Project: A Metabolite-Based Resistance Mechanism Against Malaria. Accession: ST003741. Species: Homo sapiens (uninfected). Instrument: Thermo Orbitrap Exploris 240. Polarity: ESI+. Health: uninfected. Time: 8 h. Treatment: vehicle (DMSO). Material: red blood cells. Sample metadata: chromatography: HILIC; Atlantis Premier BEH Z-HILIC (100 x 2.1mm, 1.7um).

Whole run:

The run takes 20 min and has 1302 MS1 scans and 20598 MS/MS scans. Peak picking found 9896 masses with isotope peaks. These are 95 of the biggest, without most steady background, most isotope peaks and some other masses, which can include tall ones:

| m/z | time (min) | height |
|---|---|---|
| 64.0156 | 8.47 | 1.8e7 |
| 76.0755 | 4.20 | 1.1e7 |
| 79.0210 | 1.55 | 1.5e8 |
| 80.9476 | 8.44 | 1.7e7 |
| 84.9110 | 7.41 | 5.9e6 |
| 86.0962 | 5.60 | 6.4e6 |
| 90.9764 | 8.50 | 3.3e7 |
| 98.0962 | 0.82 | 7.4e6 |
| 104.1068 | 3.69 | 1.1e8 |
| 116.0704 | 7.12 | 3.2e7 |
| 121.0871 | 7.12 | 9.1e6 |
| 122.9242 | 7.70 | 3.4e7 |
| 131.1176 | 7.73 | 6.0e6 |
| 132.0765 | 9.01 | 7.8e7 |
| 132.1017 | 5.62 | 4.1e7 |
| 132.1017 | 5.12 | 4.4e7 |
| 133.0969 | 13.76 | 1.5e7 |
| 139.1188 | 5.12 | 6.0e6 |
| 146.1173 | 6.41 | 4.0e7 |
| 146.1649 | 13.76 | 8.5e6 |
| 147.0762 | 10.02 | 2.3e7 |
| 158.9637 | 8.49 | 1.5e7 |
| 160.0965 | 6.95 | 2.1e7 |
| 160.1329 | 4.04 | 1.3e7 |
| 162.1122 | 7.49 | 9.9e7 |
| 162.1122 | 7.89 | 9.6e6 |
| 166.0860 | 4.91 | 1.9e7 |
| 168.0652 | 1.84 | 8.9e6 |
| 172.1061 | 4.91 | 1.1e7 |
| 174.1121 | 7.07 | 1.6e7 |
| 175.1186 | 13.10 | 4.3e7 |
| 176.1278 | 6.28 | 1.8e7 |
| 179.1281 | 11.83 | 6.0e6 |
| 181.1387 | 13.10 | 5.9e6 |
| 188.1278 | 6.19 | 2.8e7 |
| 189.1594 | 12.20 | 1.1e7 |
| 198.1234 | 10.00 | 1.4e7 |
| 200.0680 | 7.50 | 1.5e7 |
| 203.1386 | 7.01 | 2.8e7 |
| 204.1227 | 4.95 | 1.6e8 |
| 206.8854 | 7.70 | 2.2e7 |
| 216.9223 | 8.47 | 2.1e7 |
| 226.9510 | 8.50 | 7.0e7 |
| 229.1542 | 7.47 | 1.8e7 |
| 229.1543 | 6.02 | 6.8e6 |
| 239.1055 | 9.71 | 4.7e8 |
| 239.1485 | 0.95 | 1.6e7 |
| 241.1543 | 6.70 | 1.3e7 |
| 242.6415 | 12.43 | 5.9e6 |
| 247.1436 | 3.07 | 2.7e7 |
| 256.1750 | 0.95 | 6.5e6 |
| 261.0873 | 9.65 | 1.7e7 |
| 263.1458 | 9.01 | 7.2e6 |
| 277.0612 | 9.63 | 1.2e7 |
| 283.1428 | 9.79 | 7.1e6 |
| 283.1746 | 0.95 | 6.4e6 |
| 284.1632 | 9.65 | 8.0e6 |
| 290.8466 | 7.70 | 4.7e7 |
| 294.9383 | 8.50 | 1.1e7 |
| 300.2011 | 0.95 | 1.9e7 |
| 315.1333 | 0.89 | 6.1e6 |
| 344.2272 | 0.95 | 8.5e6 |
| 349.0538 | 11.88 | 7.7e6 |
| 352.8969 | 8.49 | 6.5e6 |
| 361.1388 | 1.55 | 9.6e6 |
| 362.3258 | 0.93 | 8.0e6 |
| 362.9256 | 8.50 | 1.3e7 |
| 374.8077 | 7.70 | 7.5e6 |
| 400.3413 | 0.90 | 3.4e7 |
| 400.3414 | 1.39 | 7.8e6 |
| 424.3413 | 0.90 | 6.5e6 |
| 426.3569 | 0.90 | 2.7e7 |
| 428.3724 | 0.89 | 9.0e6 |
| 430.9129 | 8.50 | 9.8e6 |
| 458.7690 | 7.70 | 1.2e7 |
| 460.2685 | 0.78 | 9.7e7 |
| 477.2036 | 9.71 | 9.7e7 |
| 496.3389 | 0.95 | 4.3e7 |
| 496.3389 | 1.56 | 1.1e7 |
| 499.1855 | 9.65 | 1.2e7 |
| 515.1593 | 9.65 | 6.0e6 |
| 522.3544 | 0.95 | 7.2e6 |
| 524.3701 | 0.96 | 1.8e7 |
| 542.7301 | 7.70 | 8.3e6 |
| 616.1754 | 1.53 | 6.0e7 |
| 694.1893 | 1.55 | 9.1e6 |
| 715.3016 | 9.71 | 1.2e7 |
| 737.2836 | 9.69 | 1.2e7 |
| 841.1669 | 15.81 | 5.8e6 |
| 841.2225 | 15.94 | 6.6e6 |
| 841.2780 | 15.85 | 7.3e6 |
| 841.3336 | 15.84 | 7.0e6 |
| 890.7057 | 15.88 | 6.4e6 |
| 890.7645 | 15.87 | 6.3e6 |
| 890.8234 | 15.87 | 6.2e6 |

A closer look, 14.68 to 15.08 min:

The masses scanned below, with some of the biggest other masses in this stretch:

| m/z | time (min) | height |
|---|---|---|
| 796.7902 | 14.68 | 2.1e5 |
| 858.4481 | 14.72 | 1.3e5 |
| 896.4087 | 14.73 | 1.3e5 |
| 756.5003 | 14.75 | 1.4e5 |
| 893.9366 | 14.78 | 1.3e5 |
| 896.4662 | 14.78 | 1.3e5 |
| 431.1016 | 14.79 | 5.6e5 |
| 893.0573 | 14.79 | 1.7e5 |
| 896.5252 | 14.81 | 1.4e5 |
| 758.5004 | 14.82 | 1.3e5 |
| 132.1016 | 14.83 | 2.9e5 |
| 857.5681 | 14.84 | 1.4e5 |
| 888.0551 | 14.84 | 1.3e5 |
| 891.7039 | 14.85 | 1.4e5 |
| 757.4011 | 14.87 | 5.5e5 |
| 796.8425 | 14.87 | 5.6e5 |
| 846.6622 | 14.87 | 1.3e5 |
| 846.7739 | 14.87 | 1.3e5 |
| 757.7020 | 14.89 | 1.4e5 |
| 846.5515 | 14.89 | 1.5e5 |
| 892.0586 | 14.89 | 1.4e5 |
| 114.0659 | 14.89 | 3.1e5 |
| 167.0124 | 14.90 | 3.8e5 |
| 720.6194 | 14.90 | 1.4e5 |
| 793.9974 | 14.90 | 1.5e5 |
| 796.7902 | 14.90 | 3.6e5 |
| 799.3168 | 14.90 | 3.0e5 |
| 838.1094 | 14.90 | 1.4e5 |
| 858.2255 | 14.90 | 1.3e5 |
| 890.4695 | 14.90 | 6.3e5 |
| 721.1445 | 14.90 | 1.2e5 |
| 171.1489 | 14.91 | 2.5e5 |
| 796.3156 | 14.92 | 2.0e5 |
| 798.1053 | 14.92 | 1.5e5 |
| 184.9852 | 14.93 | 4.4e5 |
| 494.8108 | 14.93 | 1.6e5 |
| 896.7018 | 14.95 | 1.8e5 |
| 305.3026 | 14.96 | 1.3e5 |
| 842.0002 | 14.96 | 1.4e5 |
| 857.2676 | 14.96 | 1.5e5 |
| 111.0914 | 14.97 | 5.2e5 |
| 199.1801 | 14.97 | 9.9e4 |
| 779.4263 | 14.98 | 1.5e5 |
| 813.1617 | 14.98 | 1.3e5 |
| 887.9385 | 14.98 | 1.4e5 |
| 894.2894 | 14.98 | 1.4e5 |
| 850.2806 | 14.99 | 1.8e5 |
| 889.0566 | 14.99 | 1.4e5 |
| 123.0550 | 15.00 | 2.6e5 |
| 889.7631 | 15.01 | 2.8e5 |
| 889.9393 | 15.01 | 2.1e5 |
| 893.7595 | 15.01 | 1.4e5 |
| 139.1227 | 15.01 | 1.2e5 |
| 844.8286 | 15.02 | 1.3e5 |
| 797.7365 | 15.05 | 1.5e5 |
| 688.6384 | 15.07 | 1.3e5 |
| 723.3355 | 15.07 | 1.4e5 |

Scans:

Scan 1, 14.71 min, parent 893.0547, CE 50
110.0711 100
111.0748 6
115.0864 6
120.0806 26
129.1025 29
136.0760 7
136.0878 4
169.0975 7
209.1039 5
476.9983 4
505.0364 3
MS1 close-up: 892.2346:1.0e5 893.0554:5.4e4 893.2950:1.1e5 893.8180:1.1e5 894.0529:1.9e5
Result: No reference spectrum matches. No formula scored well. Small ions: 136.0760 C8H10NO+, 129.1025 C6H13N2O+, 120.0806 C8H10N+, 115.0864 C5H11N2O+, 110.0711 C5H8N3+. The spectrum may be mixed.

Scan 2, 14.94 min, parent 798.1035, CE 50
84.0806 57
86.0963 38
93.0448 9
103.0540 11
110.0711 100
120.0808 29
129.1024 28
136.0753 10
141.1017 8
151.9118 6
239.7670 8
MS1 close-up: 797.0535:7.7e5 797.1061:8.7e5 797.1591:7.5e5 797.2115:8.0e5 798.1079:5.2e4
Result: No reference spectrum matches. No formula scored well. Small ions: 141.1017 C7H13N2O+, 136.0753 C8H10NO+, 129.1024 C6H13N2O+, 120.0808 C8H10N+, 110.0711 C5H8N3+, 103.0540 C8H7+, 93.0448 C5H5N2+, 86.0963 C5H12N+, 84.0806 C5H10N+. The spectrum may be mixed.

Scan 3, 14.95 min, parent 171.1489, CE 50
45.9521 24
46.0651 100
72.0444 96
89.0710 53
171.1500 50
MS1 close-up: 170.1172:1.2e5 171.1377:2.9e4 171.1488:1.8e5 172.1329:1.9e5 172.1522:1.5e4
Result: Ion C9H19N2O+, likely [M+H]+ of C9H18N2O; structure open.
Assigned peaks:
- 46.0651 = C2H8N+
- 72.0444 = C3H6NO+ (C6H13N lost)
- 89.0710 = C3H9N2O+ (C6H10 lost)
- 171.1500 = precursor
Chance of each structure for C9H18N2O [M+H]+:
- 0.10 3-Cyclohexyl-1,1-dimethylurea, CN(C)C(=O)NC1CCCCC1
- 0.04 1-Cyclohexyl-3-ethylurea, CCNC(=O)NC1CCCCC1
- 0.86 not listed

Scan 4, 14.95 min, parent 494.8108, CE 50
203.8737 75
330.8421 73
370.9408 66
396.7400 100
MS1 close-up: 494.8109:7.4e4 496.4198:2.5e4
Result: Likely inorganic or metal-containing ion.

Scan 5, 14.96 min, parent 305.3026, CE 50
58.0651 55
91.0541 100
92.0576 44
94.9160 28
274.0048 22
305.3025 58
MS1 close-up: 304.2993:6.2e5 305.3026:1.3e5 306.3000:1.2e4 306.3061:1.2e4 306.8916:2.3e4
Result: [M]+ of C21H38N: Benzododecinium, CCCCCCCCCCCC[N+](C)(C)Cc1ccccc1, or an isomer much like it. The selected precursor is its M+1 isotope peak.

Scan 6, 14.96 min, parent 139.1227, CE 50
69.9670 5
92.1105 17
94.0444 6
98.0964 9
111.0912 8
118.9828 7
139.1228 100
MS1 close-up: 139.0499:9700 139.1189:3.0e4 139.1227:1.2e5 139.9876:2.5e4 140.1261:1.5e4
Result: Composition C8H15N2+; not identified further.

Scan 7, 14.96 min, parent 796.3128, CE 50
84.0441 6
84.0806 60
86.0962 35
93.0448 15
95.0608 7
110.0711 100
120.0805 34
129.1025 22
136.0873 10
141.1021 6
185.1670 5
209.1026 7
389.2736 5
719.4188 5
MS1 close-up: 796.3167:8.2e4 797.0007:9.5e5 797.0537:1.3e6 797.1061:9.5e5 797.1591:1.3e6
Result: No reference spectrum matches. No formula scored well. Small ions: 141.1021 C7H13N2O+, 129.1025 C6H13N2O+, 120.0805 C8H10N+, 110.0711 C5H8N3+, 93.0448 C5H5N2+, 86.0962 C5H12N+, 84.0806 C5H10N+, 84.0441 C4H6NO+. The spectrum may be mixed.

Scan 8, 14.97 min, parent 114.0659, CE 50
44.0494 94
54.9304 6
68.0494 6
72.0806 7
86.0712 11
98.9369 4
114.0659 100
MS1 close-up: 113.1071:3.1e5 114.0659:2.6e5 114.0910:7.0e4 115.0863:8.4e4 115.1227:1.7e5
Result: [M+H]+ of C4H7N3O, probably Creatinine, CN1CC(=O)NC1=N.
Assigned peaks:
- 44.0494 = C2H6N+ (C2H2N2O lost)
- 86.0712 = C3H8N3+ (CO lost)
- 114.0659 = precursor
Chance of each structure for C4H7N3O [M+H]+:
- 0.85 Creatinine, CN1CC(=O)NC1=N
- 0.15 not listed

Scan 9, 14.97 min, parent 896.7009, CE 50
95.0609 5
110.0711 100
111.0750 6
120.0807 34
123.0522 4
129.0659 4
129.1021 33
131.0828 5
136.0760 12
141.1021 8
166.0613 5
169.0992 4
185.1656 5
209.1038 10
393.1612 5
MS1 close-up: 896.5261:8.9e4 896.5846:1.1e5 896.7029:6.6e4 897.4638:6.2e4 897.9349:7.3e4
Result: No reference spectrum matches. No formula scored well. Small ions: 141.1021 C7H13N2O+, 136.0760 C8H10NO+, 129.1021 C6H13N2O+, 120.0807 C8H10N+, 110.0711 C5H8N3+. The spectrum may be mixed.

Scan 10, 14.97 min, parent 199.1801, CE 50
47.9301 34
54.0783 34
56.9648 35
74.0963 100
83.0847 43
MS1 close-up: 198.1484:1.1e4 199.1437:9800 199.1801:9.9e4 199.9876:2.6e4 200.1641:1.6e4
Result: Ion C11H23N2O+, likely [M+H]+ of C11H22N2O; structure open.
Assigned peaks:
- 74.0963 = C4H12N+
- 83.0847 = C6H11+
Chance of each structure for C11H22N2O [M+H]+:
- 0.28 1-butyl-3-cyclohexylurea, CCCCNC(=O)NC1CCCCC1
- 0.08 1-cyclohexyl-3-(2-methylpropyl)urea, CC(C)CNC(=O)NC1CCCCC1
- 0.03 1-butyl-3-(1-ethylcyclobutyl)urea, CCCCNC(=O)NC1(CC)CCC1
- 0.61 not listed

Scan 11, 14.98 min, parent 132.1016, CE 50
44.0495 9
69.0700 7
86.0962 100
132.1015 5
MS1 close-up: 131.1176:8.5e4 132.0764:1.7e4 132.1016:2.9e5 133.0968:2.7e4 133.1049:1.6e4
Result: [M+H]+ of C6H13NO2; probably Leucine, CC(C)CC(N)C(=O)O or a near isomer.
Assigned peaks:
- 44.0495 = C2H6N+ (C4H8O2 lost)
- 69.0700 = C5H9+ (CH5NO2 lost)
- 86.0962 = C5H12N+ (CH2O2 lost)
- 132.1015 = precursor

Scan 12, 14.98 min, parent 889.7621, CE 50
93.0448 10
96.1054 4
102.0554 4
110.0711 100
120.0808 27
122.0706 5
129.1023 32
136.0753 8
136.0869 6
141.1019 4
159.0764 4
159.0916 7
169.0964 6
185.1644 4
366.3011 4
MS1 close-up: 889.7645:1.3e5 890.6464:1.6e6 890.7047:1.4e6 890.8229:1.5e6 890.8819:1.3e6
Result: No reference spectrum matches. No formula scored well. Small ions: 159.0916 C10H11N2+, 136.0869 C7H10N3+, 136.0753 C8H10NO+, 129.1023 C6H13N2O+, 120.0808 C8H10N+, 110.0711 C5H8N3+, 93.0448 C5H5N2+. The spectrum may be mixed.

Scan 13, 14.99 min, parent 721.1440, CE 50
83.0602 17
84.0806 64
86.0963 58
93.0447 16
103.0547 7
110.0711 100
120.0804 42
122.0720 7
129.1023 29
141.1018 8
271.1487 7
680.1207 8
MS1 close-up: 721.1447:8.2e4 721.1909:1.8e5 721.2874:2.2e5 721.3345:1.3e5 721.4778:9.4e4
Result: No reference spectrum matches. No formula scored well. Small ions: 141.1018 C7H13N2O+, 129.1023 C6H13N2O+, 120.0804 C8H10N+, 110.0711 C5H8N3+, 93.0447 C5H5N2+, 86.0963 C5H12N+, 84.0806 C5H10N+, 83.0602 C4H7N2+. The spectrum may be mixed.

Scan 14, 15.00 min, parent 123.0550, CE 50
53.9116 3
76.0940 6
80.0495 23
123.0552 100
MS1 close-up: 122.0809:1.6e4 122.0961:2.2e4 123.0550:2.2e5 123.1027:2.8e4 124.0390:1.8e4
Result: Ion C6H7N2O+, likely [M+H]+ of C6H6N2O; structure open.
Assigned peaks:
- 80.0495 = C5H6N+ (HNCO lost)
- 123.0552 = precursor
Chance of each structure for C6H6N2O [M+H]+:
- 0.43 Nicotinamide, NC(=O)c1cccnc1
- 0.09 Isonicotinamide, NC(=O)c1ccncc1
- 0.04 4H-pyrrolo[1,2-e][1,2,5]oxadiazine, C1=NOc2cccn2C1
- 0.44 not listed

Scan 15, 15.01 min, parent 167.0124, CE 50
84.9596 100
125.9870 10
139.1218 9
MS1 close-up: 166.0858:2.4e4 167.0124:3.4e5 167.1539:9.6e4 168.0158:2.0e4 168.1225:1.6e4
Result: Likely inorganic or metal-containing ion. This scan alone may not settle the call.

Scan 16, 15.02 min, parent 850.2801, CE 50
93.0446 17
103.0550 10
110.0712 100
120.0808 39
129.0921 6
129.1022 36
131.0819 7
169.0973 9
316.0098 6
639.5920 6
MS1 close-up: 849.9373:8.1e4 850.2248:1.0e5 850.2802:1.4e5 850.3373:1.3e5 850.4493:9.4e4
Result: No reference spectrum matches. No formula scored well. Small ions: 169.0973 C8H13N2O2+, 129.1022 C6H13N2O+, 120.0808 C8H10N+, 110.0712 C5H8N3+, 93.0446 C5H5N2+. The spectrum may be mixed.

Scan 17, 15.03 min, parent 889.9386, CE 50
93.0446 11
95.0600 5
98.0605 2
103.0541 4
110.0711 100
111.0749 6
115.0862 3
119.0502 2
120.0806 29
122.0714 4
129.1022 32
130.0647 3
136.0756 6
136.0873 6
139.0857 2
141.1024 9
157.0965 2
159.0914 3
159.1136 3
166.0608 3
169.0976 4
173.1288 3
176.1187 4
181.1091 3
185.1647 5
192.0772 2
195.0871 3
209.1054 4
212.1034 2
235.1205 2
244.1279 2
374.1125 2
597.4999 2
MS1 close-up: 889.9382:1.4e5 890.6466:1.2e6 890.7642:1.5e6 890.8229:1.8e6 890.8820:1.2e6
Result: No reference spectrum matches. No formula scored well. Small ions: 141.1024 C7H13N2O+, 136.0756 C8H10NO+, 129.1022 C6H13N2O+, 120.0806 C8H10N+, 110.0711 C5H8N3+, 95.0600 C5H7N2+, 93.0446 C5H5N2+. The spectrum may be mixed.

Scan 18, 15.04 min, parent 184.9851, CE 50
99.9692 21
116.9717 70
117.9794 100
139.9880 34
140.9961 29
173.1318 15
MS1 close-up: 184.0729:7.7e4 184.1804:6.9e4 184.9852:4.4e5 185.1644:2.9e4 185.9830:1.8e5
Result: Likely inorganic or metal-containing ion.

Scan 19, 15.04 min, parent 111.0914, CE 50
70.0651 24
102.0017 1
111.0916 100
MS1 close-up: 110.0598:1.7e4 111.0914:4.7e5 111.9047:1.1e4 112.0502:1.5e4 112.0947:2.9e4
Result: Composition C6H11N2+; not identified further. This scan alone may not settle the call.
Assigned peaks:
- 70.0651 = C4H8N+ (C2H3N lost)
- 111.0916 = precursor

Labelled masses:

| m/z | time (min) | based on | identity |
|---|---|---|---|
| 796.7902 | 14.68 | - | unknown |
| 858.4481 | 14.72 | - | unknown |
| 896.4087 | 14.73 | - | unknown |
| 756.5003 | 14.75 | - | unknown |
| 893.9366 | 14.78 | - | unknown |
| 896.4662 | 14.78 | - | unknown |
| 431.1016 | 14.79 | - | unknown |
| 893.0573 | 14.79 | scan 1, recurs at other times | unknown (perhaps background, or a peak's tail) |
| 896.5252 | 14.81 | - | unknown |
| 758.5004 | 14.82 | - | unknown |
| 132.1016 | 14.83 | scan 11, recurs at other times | likely Leucine or an isomer, C6H13NO2 [M+H]+ (perhaps background, or a peak's tail) |
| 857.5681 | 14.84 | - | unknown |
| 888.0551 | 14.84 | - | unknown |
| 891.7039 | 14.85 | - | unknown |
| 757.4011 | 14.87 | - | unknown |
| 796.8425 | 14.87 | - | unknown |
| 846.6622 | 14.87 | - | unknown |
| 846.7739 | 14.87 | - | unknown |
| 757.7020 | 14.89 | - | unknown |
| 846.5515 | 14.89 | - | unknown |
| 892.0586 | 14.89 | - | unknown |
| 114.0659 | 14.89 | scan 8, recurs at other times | likely Creatinine, C4H7N3O [M+H]+ (perhaps background, or a peak's tail) |
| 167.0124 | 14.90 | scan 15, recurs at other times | probably an inorganic or metal-containing ion (perhaps background, or a peak's tail) |
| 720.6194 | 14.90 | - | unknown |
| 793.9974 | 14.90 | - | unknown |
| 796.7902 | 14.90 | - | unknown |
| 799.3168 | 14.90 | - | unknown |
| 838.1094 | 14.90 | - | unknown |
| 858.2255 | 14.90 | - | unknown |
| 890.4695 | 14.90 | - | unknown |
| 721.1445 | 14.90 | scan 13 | unknown |
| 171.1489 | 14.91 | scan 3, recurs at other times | probably C9H18N2O [M+H]+ (perhaps background, or a peak's tail) |
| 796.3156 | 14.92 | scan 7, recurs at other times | unknown (perhaps background, or a peak's tail) |
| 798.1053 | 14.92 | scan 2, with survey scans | probably an isotope peak of 796.1050 |
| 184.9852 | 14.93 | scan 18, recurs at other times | probably an inorganic or metal-containing ion (perhaps background, or a peak's tail) |
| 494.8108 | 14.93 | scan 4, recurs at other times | probably an inorganic or metal-containing ion (perhaps background, or a peak's tail) |
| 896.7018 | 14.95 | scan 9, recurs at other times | unknown (perhaps background, or a peak's tail) |
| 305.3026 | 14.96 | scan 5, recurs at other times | perhaps an isotope peak of C21H38N+ (perhaps background, or a peak's tail) |
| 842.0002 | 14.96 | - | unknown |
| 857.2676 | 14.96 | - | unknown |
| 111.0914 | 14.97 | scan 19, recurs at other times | probably C6H11N2+ (perhaps background, or a peak's tail) |
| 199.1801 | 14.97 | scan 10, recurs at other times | probably C11H22N2O [M+H]+ (perhaps background, or a peak's tail) |
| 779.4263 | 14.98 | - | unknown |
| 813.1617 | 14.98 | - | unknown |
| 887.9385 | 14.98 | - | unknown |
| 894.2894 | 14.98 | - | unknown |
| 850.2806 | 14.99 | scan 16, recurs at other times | unknown (perhaps background, or a peak's tail) |
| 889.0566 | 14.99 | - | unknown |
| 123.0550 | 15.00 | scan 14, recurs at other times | probably C6H6N2O [M+H]+ (perhaps background, or a peak's tail) |
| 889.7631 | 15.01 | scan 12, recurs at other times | unknown (perhaps background, or a peak's tail) |
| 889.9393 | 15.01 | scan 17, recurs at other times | unknown (perhaps background, or a peak's tail) |
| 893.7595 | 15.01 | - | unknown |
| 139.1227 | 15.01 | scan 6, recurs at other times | probably C8H15N2+ (perhaps background, or a peak's tail) |
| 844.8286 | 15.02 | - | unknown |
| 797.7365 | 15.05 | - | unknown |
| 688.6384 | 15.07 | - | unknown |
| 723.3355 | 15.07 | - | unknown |